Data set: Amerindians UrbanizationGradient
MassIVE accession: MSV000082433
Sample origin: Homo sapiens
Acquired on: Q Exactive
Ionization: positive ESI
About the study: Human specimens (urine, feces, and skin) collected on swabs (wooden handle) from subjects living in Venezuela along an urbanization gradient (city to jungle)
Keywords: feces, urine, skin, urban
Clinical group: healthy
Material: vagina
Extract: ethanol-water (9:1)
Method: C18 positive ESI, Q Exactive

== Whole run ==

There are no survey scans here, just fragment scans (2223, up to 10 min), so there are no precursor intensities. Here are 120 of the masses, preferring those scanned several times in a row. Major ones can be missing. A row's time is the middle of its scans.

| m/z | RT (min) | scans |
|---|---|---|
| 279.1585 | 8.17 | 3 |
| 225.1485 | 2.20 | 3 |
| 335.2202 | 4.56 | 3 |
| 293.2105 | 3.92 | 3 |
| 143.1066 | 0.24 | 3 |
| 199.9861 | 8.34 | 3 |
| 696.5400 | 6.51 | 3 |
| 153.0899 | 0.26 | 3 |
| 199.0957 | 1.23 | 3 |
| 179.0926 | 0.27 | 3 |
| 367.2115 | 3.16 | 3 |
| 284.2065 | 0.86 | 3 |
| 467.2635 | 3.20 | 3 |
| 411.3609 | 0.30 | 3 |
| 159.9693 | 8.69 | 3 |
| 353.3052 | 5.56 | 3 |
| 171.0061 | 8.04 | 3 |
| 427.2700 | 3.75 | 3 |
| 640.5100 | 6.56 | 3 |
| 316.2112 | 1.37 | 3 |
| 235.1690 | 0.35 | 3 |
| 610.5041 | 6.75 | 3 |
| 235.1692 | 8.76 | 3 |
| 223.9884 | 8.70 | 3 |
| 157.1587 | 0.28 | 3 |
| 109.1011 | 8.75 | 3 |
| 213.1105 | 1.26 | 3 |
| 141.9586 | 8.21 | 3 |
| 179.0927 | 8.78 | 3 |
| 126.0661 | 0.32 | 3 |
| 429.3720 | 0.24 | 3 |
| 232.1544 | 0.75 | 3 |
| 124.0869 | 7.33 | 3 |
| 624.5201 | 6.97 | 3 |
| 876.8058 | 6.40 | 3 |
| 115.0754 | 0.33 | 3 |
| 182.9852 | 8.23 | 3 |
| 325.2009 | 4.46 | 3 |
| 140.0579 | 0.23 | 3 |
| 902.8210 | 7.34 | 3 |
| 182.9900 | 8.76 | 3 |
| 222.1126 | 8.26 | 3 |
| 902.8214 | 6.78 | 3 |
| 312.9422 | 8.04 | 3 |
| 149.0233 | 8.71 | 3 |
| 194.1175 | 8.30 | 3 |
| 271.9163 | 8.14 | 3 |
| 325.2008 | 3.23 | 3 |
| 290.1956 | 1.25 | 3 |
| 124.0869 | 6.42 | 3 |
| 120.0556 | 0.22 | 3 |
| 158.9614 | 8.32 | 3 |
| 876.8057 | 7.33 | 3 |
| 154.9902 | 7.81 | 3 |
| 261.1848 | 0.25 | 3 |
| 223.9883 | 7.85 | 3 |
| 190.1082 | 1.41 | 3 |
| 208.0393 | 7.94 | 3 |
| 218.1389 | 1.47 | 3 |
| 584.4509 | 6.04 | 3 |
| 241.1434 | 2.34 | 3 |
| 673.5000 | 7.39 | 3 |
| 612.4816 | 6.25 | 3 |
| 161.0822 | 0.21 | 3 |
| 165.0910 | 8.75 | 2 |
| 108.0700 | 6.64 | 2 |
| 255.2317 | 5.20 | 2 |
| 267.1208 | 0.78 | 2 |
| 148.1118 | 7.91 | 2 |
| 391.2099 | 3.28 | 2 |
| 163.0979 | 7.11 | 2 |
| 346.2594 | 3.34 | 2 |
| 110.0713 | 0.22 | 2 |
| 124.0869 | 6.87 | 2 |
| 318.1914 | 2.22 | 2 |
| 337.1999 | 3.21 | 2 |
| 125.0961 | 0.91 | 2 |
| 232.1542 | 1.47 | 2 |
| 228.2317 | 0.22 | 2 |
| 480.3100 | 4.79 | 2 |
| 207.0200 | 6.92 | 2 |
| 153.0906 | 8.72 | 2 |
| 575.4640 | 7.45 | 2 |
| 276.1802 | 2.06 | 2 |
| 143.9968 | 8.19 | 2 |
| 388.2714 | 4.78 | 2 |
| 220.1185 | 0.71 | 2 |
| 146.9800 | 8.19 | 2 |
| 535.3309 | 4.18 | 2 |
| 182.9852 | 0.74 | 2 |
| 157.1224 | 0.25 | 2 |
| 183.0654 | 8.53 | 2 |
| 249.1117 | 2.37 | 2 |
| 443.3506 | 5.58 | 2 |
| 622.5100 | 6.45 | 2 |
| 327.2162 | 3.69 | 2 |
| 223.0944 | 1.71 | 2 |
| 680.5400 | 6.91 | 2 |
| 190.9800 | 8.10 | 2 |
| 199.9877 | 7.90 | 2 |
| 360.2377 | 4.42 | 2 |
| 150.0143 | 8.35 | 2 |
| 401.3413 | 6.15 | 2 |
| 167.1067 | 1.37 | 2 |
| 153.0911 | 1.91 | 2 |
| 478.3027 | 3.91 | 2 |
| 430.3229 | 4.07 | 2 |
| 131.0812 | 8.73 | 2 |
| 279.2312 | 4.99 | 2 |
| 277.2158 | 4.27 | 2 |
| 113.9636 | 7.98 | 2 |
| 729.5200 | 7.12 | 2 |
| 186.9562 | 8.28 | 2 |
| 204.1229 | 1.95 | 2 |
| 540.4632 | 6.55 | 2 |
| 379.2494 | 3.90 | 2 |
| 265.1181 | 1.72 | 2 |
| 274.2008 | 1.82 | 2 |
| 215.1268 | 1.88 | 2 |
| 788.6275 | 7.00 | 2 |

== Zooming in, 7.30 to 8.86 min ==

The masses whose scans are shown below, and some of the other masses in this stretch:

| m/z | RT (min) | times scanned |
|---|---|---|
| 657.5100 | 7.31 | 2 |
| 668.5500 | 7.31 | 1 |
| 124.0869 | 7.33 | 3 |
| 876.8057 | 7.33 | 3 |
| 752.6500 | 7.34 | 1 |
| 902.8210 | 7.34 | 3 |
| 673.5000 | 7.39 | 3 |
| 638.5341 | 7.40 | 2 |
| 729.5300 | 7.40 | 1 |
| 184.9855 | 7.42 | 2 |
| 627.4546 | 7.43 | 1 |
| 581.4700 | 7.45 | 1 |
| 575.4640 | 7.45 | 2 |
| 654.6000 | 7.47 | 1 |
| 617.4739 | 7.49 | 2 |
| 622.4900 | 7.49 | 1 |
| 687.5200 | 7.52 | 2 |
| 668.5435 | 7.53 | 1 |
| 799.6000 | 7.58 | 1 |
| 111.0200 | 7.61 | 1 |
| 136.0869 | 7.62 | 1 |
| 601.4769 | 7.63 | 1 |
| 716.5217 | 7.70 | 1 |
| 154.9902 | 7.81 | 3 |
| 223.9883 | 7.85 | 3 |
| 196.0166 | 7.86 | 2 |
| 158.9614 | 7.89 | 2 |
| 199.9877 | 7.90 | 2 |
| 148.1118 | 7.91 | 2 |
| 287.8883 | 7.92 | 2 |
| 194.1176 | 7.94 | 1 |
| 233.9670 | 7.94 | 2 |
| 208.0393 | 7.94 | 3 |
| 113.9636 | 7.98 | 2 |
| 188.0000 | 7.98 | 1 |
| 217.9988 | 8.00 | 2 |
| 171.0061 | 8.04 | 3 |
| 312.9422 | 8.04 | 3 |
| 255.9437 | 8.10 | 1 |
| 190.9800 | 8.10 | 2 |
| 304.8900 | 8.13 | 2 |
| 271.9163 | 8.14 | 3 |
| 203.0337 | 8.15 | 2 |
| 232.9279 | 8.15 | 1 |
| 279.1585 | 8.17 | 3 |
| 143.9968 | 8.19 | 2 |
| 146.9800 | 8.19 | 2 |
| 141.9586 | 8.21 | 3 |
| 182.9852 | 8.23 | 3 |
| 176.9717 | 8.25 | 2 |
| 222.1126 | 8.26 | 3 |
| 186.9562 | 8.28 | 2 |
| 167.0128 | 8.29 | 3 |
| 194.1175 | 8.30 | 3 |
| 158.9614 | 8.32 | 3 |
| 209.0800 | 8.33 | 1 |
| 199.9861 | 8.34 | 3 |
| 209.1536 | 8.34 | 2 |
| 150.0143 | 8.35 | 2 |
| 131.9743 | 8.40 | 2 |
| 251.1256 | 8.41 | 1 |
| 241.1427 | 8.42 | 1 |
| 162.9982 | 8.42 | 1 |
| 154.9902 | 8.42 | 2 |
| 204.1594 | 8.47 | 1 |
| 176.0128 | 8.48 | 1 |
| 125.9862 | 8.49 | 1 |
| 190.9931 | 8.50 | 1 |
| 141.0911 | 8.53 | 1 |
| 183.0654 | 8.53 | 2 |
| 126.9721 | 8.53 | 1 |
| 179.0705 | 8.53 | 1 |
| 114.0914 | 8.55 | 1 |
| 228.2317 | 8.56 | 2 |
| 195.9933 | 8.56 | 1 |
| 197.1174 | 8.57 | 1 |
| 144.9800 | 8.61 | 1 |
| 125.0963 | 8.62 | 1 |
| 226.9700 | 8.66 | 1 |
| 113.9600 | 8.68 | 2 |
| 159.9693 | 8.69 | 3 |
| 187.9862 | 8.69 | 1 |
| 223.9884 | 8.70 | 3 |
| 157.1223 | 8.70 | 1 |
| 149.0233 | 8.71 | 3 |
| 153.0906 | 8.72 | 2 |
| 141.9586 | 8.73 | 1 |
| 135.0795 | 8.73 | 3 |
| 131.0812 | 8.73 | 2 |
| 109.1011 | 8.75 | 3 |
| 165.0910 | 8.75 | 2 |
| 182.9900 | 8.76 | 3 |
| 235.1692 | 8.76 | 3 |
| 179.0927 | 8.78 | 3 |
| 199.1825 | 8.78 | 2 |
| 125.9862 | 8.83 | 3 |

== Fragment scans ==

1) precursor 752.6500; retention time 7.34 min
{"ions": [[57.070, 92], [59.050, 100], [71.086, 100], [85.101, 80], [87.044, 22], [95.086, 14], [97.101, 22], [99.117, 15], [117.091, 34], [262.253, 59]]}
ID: Fragments with one fitting formula: 99.117 C7H15+, 97.101 C7H13+, 95.086 C7H11+, 87.044 C4H7O2+, 85.101 C6H13+, 71.086 C5H11+, 59.050 C3H7O+, 57.070 C4H9+. Formula candidates: C49H86NO4+, score 0.19. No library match.

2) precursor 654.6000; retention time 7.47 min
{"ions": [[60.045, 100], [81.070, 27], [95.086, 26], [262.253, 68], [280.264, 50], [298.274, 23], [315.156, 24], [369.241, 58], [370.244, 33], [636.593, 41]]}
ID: Likely formula C40H79NO5 ([M+H]+, ion C40H80NO5+). (p = 0.95).
Assigned peaks:
  m/z 60.045 C2H6NO+
  m/z 81.070 C6H9+
  m/z 95.086 C7H11+
  m/z 262.253 C18H32N+
  m/z 280.264 C18H34NO+
  m/z 298.274 C18H36NO2+
  m/z 636.593 C40H78NO4+ loss of H2O

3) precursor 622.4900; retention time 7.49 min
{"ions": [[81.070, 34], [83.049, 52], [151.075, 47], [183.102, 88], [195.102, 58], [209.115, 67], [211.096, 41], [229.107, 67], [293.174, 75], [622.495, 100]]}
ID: Fragments with one fitting formula: 81.070 C6H9+. No confident formula. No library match.

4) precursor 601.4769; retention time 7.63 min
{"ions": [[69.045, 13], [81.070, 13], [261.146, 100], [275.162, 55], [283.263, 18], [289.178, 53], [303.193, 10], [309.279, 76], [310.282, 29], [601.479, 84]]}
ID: Fragments with one fitting formula: 81.070 C6H9+, 69.045 C3H5N2+. Formula candidates: C33H65N2O7+, score 0.15. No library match.

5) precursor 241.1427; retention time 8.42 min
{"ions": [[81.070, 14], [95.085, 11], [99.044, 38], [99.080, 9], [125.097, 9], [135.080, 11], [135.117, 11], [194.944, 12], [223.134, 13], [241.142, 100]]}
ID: Best ion formula, uncertain: C13H21O4+. A better scan would help confirm this. (p = 0.82).
Assigned peaks:
  m/z 81.070 C6H9+
  m/z 95.085 C7H11+
  m/z 99.044 C5H7O2+
  m/z 99.080 C6H11O+
  m/z 135.080 C9H11O+
  m/z 135.117 C10H15+
  m/z 223.134 C13H19O3+ loss of H2O
  m/z 241.142 C13H21O4+ (precursor)

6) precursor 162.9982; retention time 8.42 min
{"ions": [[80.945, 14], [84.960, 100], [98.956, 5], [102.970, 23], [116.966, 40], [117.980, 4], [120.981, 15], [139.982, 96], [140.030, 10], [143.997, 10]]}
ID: Reads as inorganic or metal-containing ion. A better scan would help confirm this. (p = 0.78)

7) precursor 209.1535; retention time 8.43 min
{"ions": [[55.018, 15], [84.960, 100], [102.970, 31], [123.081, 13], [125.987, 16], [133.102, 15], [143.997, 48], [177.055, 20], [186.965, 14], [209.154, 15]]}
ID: Likely formula C13H20O2 ([M+H]+, ion C13H21O2+). Much of the strong signal is not assigned to this ion.

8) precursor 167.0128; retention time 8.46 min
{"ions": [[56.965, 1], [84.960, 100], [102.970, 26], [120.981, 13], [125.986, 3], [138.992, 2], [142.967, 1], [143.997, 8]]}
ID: Reads as inorganic or metal-containing ion. (p = 0.80)

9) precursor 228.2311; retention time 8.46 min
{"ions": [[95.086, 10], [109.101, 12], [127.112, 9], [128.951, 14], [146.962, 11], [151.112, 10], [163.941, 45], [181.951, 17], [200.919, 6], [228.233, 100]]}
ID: Best ion formula, uncertain: C14H30NO+. A better scan would help confirm this.

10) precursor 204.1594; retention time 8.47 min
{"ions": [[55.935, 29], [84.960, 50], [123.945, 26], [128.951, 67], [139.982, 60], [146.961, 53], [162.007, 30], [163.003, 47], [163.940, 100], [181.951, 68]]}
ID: Best ion formula, uncertain: C10H22NO3+. Much of the strong signal is not assigned to this ion.

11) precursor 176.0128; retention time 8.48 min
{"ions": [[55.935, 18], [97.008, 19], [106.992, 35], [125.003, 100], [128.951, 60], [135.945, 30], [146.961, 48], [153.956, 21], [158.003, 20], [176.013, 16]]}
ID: Losses from the precursor: H2O to 158.003. No confident formula. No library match.

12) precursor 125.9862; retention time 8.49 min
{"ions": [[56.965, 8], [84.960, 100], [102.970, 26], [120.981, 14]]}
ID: Likely calcium adduct ion: CaC3H4NO2+. (p = 0.65)

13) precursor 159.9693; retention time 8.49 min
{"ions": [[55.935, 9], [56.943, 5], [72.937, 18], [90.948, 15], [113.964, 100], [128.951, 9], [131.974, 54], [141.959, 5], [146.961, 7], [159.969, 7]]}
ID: Reads as inorganic or metal-containing ion. (p = 0.80)

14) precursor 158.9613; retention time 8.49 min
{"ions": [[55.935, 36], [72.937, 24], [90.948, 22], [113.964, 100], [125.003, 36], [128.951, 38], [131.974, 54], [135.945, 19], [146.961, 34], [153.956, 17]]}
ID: Reads as salt cluster ion. (p = 0.80)

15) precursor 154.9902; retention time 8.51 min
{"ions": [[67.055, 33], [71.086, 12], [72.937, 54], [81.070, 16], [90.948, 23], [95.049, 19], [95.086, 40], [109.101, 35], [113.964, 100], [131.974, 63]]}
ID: Likely iron adduct ion: FeC4H7N2O+. (p = 0.95)

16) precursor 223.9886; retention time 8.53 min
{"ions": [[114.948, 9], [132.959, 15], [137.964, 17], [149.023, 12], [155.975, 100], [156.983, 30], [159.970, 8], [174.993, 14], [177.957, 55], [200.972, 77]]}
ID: Reads as inorganic or metal-containing ion. (p = 0.80)

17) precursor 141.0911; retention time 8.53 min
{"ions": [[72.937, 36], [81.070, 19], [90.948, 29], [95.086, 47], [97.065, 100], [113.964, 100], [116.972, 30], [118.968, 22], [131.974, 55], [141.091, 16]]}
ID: Ion formula C8H13O2+; adduct and structure open. Much of the strong signal is not assigned to this ion.

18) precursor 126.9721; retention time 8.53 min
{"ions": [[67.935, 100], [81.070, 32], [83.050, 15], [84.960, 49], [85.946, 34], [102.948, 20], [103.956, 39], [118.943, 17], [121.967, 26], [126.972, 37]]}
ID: Likely chromium adduct ion: CrC2H5NO2+. (p = 0.77)

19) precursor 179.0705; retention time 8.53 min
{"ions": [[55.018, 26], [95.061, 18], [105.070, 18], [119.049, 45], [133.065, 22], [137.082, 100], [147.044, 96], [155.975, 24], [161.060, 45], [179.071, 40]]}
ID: Ion formula C10H11O3+; adduct and structure open. (p = 1.00).
Assigned peaks:
  m/z 55.018 C3H3O+
  m/z 105.070 C8H9+ loss of C2H2O3
  m/z 119.049 C8H7O+ loss of C2H4O2
  m/z 133.065 C9H9O+ loss of CH2O2
  m/z 147.044 C9H7O2+ loss of CH4O
  m/z 161.060 C10H9O2+ loss of H2O
  m/z 179.071 C10H11O3+ (precursor)

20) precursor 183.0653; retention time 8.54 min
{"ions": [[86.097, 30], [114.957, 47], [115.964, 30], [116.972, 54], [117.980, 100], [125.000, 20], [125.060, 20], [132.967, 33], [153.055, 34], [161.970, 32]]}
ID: Losses from the precursor: CH2O to 153.055. No confident formula. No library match.

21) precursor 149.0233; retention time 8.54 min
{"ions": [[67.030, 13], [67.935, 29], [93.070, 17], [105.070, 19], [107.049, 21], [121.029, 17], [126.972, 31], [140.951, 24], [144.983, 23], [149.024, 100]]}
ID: Ion formula C8H5O3+; adduct and structure open. A better scan would help confirm this. Much of the strong signal is not assigned to this ion.

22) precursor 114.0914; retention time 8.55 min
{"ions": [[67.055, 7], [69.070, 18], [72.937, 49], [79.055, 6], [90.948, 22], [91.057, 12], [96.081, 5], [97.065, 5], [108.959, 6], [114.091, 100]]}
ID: Ion formula C6H12NO+; adduct and structure open.

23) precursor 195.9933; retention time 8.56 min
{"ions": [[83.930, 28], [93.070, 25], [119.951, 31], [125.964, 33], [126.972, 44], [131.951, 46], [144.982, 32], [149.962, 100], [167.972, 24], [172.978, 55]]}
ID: Reads as inorganic or metal-containing ion. (p = 0.80)

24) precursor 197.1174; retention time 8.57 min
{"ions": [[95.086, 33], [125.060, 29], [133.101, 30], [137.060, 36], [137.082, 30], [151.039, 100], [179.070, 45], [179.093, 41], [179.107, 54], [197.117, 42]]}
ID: Ion formula C11H17O3+; adduct and structure open. (p = 1.00).
Ranked candidates for C11H16O3 [M+H]+:
  Loliolide, CC1(C)CC(O)CC2(C)OC(=O)C=C12 (0.10)
  not listed (0.90)
Assigned peaks:
  m/z 95.086 C7H11+
  m/z 125.060 C7H9O2+ loss of C4H8O
  m/z 137.060 C8H9O2+ loss of C3H8O
  m/z 179.107 C11H15O2+ loss of H2O
  m/z 197.117 C11H17O3+ (precursor)

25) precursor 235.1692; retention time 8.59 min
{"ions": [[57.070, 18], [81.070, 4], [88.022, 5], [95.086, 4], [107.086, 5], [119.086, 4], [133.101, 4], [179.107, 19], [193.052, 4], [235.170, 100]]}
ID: Likely 3,5-Ditert-butyl-4-hydroxybenzaldehyde, CC(C)(C)c1cc(C=O)cc(C(C)(C)C)c1O or a close isomer (C15H22O2, [M+H]+). (p = 0.76).
Ranked candidates for C15H22O2 [M+H]+:
  3,5-Ditert-butyl-4-hydroxybenzaldehyde, CC(C)(C)c1cc(C=O)cc(C(C)(C)C)c1O (0.38)
  3,5-Di-tert-butylsalicylaldehyde, CC(C)(C)c1cc(C=O)c(O)c(C(C)(C)C)c1 (0.09)
  not listed (0.53)
Assigned peaks:
  m/z 57.070 C4H9+
  m/z 81.070 C6H9+
  m/z 95.086 C7H11+
  m/z 107.086 C8H11+
  m/z 119.086 C9H11+
  m/z 179.107 C11H15O2+ loss of C4H8
  m/z 235.170 C15H23O2+ (precursor)

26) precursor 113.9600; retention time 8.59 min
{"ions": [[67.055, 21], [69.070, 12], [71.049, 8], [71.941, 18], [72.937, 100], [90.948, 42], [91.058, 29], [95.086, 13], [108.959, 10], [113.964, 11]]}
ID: Reads as inorganic or metal-containing ion. A better scan would help confirm this. (p = 0.75)

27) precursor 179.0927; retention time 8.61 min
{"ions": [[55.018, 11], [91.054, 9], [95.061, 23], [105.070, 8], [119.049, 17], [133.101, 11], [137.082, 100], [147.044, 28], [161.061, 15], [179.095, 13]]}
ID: Likely formula C8H10N4O ([M+H]+, ion C8H11N4O+). A better scan would help confirm this. (p = 0.85).
Assigned peaks:
  m/z 55.018 C3H3O+
  m/z 95.061 C5H7N2+ loss of C3H4N2O
  m/z 137.082 C6H9N4+ loss of C2H2O
  m/z 179.095 C8H11N4O+ (precursor)

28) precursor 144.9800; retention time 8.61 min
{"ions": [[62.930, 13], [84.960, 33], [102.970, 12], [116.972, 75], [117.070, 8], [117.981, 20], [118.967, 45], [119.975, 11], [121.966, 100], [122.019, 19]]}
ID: Reads as inorganic or metal-containing ion. (p = 0.80)

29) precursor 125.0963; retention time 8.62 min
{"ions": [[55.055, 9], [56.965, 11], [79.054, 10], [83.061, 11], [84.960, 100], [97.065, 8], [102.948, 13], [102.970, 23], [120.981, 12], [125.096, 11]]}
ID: Likely formula C8H12O ([M+H]+, ion C8H13O+). Much of the strong signal is not assigned to this ion.

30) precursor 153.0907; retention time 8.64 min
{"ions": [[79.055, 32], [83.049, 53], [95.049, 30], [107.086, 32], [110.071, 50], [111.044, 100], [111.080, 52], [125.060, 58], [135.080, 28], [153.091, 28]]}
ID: Best ion formula, uncertain: C9H13O2+. (p = 0.78).
Assigned peaks:
  m/z 79.055 C6H7+ loss of C3H6O2
  m/z 83.049 C5H7O+ loss of C4H6O
  m/z 95.049 C6H7O+ loss of C3H6O
  m/z 107.086 C8H11+ loss of CH2O2
  m/z 111.044 C6H7O2+ loss of C3H6
  m/z 111.080 C7H11O+ loss of C2H2O
  m/z 125.060 C7H9O2+ loss of C2H4
  m/z 135.080 C9H11O+ loss of H2O
  m/z 153.091 C9H13O2+ (precursor)

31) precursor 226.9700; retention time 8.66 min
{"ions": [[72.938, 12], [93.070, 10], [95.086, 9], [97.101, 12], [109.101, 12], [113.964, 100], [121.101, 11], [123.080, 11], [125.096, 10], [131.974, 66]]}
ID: Likely iron adduct ion: FeC7H9NO2S+. (p = 0.55)

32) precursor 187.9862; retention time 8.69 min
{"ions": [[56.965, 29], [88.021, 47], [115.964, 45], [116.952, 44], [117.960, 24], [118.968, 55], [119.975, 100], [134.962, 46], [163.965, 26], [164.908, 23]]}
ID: Reads as inorganic or metal-containing ion. (p = 0.80)

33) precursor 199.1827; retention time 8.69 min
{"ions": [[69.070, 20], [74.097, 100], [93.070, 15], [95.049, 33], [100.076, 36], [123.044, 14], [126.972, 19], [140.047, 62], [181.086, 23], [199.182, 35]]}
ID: Fragments with one fitting formula: 74.097 C4H12N+, 69.070 C5H9+. No confident formula. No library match.

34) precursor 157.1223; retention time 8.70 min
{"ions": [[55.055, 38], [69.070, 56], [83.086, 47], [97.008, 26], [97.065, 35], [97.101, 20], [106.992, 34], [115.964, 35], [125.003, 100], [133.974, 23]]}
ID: Likely formula C9H16O2 ([M+H]+, ion C9H17O2+). (p = 0.94).
Assigned peaks:
  m/z 55.055 C4H7+
  m/z 69.070 C5H9+ loss of C4H8O2
  m/z 83.086 C6H11+ loss of C3H6O2
  m/z 97.065 C6H9O+ loss of C3H8O
  m/z 97.101 C7H13+ loss of C2H4O2

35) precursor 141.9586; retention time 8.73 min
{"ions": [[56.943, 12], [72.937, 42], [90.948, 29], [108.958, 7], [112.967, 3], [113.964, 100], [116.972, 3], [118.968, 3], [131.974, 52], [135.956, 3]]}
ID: Reads as inorganic or metal-containing ion. (p = 0.80)

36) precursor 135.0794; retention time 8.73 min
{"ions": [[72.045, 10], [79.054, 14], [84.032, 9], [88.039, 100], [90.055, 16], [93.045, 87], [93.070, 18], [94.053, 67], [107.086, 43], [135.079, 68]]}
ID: Best ion formula, uncertain: C9H11O+. This spectrum alone may not be enough to confirm it. Much of the strong signal is not assigned to this ion.

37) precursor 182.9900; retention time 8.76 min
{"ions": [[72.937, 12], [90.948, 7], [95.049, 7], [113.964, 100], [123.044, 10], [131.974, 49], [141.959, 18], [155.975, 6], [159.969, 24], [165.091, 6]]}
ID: Reads as inorganic or metal-containing ion. A better scan would help confirm this. (p = 0.78)

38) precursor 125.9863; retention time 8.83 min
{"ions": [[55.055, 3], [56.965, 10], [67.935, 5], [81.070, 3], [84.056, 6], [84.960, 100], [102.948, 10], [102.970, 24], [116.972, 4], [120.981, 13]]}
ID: Reads as inorganic or metal-containing ion. (p = 0.80)

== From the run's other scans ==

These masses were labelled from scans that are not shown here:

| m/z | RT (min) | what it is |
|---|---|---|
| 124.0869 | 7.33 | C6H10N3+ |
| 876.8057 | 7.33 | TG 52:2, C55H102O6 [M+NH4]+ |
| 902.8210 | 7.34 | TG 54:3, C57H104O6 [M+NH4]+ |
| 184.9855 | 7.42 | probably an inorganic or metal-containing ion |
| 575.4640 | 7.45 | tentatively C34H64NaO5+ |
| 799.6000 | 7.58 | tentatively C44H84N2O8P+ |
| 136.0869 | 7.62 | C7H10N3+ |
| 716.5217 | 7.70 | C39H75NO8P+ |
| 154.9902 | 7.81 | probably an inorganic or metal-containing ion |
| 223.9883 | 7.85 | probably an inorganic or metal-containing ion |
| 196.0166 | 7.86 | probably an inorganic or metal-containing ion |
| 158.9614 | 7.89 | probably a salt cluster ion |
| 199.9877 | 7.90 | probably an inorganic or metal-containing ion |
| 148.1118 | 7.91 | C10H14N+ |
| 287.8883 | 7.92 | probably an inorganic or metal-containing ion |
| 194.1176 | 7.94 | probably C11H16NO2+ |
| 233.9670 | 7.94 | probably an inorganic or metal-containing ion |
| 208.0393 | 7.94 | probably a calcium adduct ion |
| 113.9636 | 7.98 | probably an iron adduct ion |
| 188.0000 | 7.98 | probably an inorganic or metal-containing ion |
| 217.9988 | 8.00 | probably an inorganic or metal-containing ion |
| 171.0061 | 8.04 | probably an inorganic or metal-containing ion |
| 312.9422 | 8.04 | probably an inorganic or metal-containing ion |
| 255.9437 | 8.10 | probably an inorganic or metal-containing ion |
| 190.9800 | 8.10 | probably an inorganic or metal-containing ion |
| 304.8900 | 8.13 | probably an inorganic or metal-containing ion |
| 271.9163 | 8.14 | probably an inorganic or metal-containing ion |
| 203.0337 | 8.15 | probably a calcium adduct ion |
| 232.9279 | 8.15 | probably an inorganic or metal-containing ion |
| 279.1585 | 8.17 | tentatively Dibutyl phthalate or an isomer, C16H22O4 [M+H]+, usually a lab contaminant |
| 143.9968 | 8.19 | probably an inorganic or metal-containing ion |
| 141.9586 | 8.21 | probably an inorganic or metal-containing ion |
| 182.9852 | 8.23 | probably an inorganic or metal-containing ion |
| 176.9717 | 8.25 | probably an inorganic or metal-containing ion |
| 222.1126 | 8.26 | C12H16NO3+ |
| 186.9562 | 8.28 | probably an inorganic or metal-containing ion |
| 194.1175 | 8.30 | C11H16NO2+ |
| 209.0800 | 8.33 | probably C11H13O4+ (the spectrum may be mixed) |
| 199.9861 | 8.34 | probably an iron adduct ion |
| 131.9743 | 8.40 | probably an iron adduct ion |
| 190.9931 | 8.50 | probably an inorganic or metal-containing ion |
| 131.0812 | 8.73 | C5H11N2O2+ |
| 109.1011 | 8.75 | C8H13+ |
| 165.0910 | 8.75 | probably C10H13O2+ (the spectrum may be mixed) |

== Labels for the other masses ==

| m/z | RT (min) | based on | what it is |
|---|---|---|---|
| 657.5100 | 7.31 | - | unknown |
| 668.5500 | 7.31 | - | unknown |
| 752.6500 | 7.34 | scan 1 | unknown |
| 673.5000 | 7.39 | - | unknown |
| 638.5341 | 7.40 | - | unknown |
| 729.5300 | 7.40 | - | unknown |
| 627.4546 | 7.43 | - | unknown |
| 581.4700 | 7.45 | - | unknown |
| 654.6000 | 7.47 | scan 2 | probably C40H79NO5 [M+H]+ |
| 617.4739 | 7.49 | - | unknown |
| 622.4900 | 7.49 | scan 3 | unknown |
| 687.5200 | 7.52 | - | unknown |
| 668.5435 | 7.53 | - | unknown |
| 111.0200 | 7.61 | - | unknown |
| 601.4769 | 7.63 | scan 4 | unknown |
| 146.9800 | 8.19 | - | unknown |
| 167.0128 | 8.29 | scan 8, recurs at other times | probably an inorganic or metal-containing ion (perhaps background, or a peak's tail) |
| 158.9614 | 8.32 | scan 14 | probably a salt cluster ion |
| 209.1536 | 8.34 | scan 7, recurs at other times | probably C13H20O2 [M+H]+ (the spectrum may be mixed) (perhaps background, or a peak's tail) |
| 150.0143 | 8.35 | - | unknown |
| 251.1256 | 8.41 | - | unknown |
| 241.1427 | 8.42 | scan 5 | tentatively C13H21O4+ |
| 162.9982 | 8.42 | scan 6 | probably an inorganic or metal-containing ion |
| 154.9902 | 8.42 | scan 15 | probably an iron adduct ion |
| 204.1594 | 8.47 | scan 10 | tentatively C10H22NO3+ (the spectrum may be mixed) |
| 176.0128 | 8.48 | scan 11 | unknown |
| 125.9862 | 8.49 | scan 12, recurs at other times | probably a calcium adduct ion (perhaps background, or a peak's tail) |
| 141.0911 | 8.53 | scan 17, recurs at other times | probably C8H13O2+ (the spectrum may be mixed) (perhaps background, or a peak's tail) |
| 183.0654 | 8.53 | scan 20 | unknown |
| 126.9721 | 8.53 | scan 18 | probably a chromium adduct ion |
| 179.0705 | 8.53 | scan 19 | C10H11O3+ |
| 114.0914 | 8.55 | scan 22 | probably C6H12NO+ |
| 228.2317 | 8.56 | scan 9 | tentatively C14H30NO+ |
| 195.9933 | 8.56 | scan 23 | probably an inorganic or metal-containing ion |
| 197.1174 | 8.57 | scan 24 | C11H17O3+ |
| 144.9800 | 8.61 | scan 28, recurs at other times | probably an inorganic or metal-containing ion (perhaps background, or a peak's tail) |
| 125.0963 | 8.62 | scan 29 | probably C8H12O [M+H]+ (the spectrum may be mixed) |
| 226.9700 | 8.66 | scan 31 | probably an iron adduct ion |
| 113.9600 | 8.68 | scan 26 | probably an inorganic or metal-containing ion |
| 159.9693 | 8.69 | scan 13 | probably an inorganic or metal-containing ion |
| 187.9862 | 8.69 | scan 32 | probably an inorganic or metal-containing ion |
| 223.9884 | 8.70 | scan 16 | probably an inorganic or metal-containing ion |
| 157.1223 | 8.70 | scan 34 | probably C9H16O2 [M+H]+ |
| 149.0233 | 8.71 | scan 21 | probably C8H5O3+ (the spectrum may be mixed) |
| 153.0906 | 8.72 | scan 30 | tentatively C9H13O2+ |
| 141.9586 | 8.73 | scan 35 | probably an inorganic or metal-containing ion |
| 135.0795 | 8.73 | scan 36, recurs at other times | tentatively C9H11O+ (the spectrum may be mixed) (perhaps background, or a peak's tail) |
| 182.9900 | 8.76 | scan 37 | probably an inorganic or metal-containing ion |
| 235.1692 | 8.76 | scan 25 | likely 3,5-Ditert-butyl-4-hydroxybenzaldehyde or an isomer, C15H22O2 [M+H]+, usually a lab contaminant |
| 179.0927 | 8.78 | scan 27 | probably C8H10N4O [M+H]+ |
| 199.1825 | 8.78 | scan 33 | unknown |
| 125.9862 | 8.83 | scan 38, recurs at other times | probably an inorganic or metal-containing ion (perhaps background, or a peak's tail) |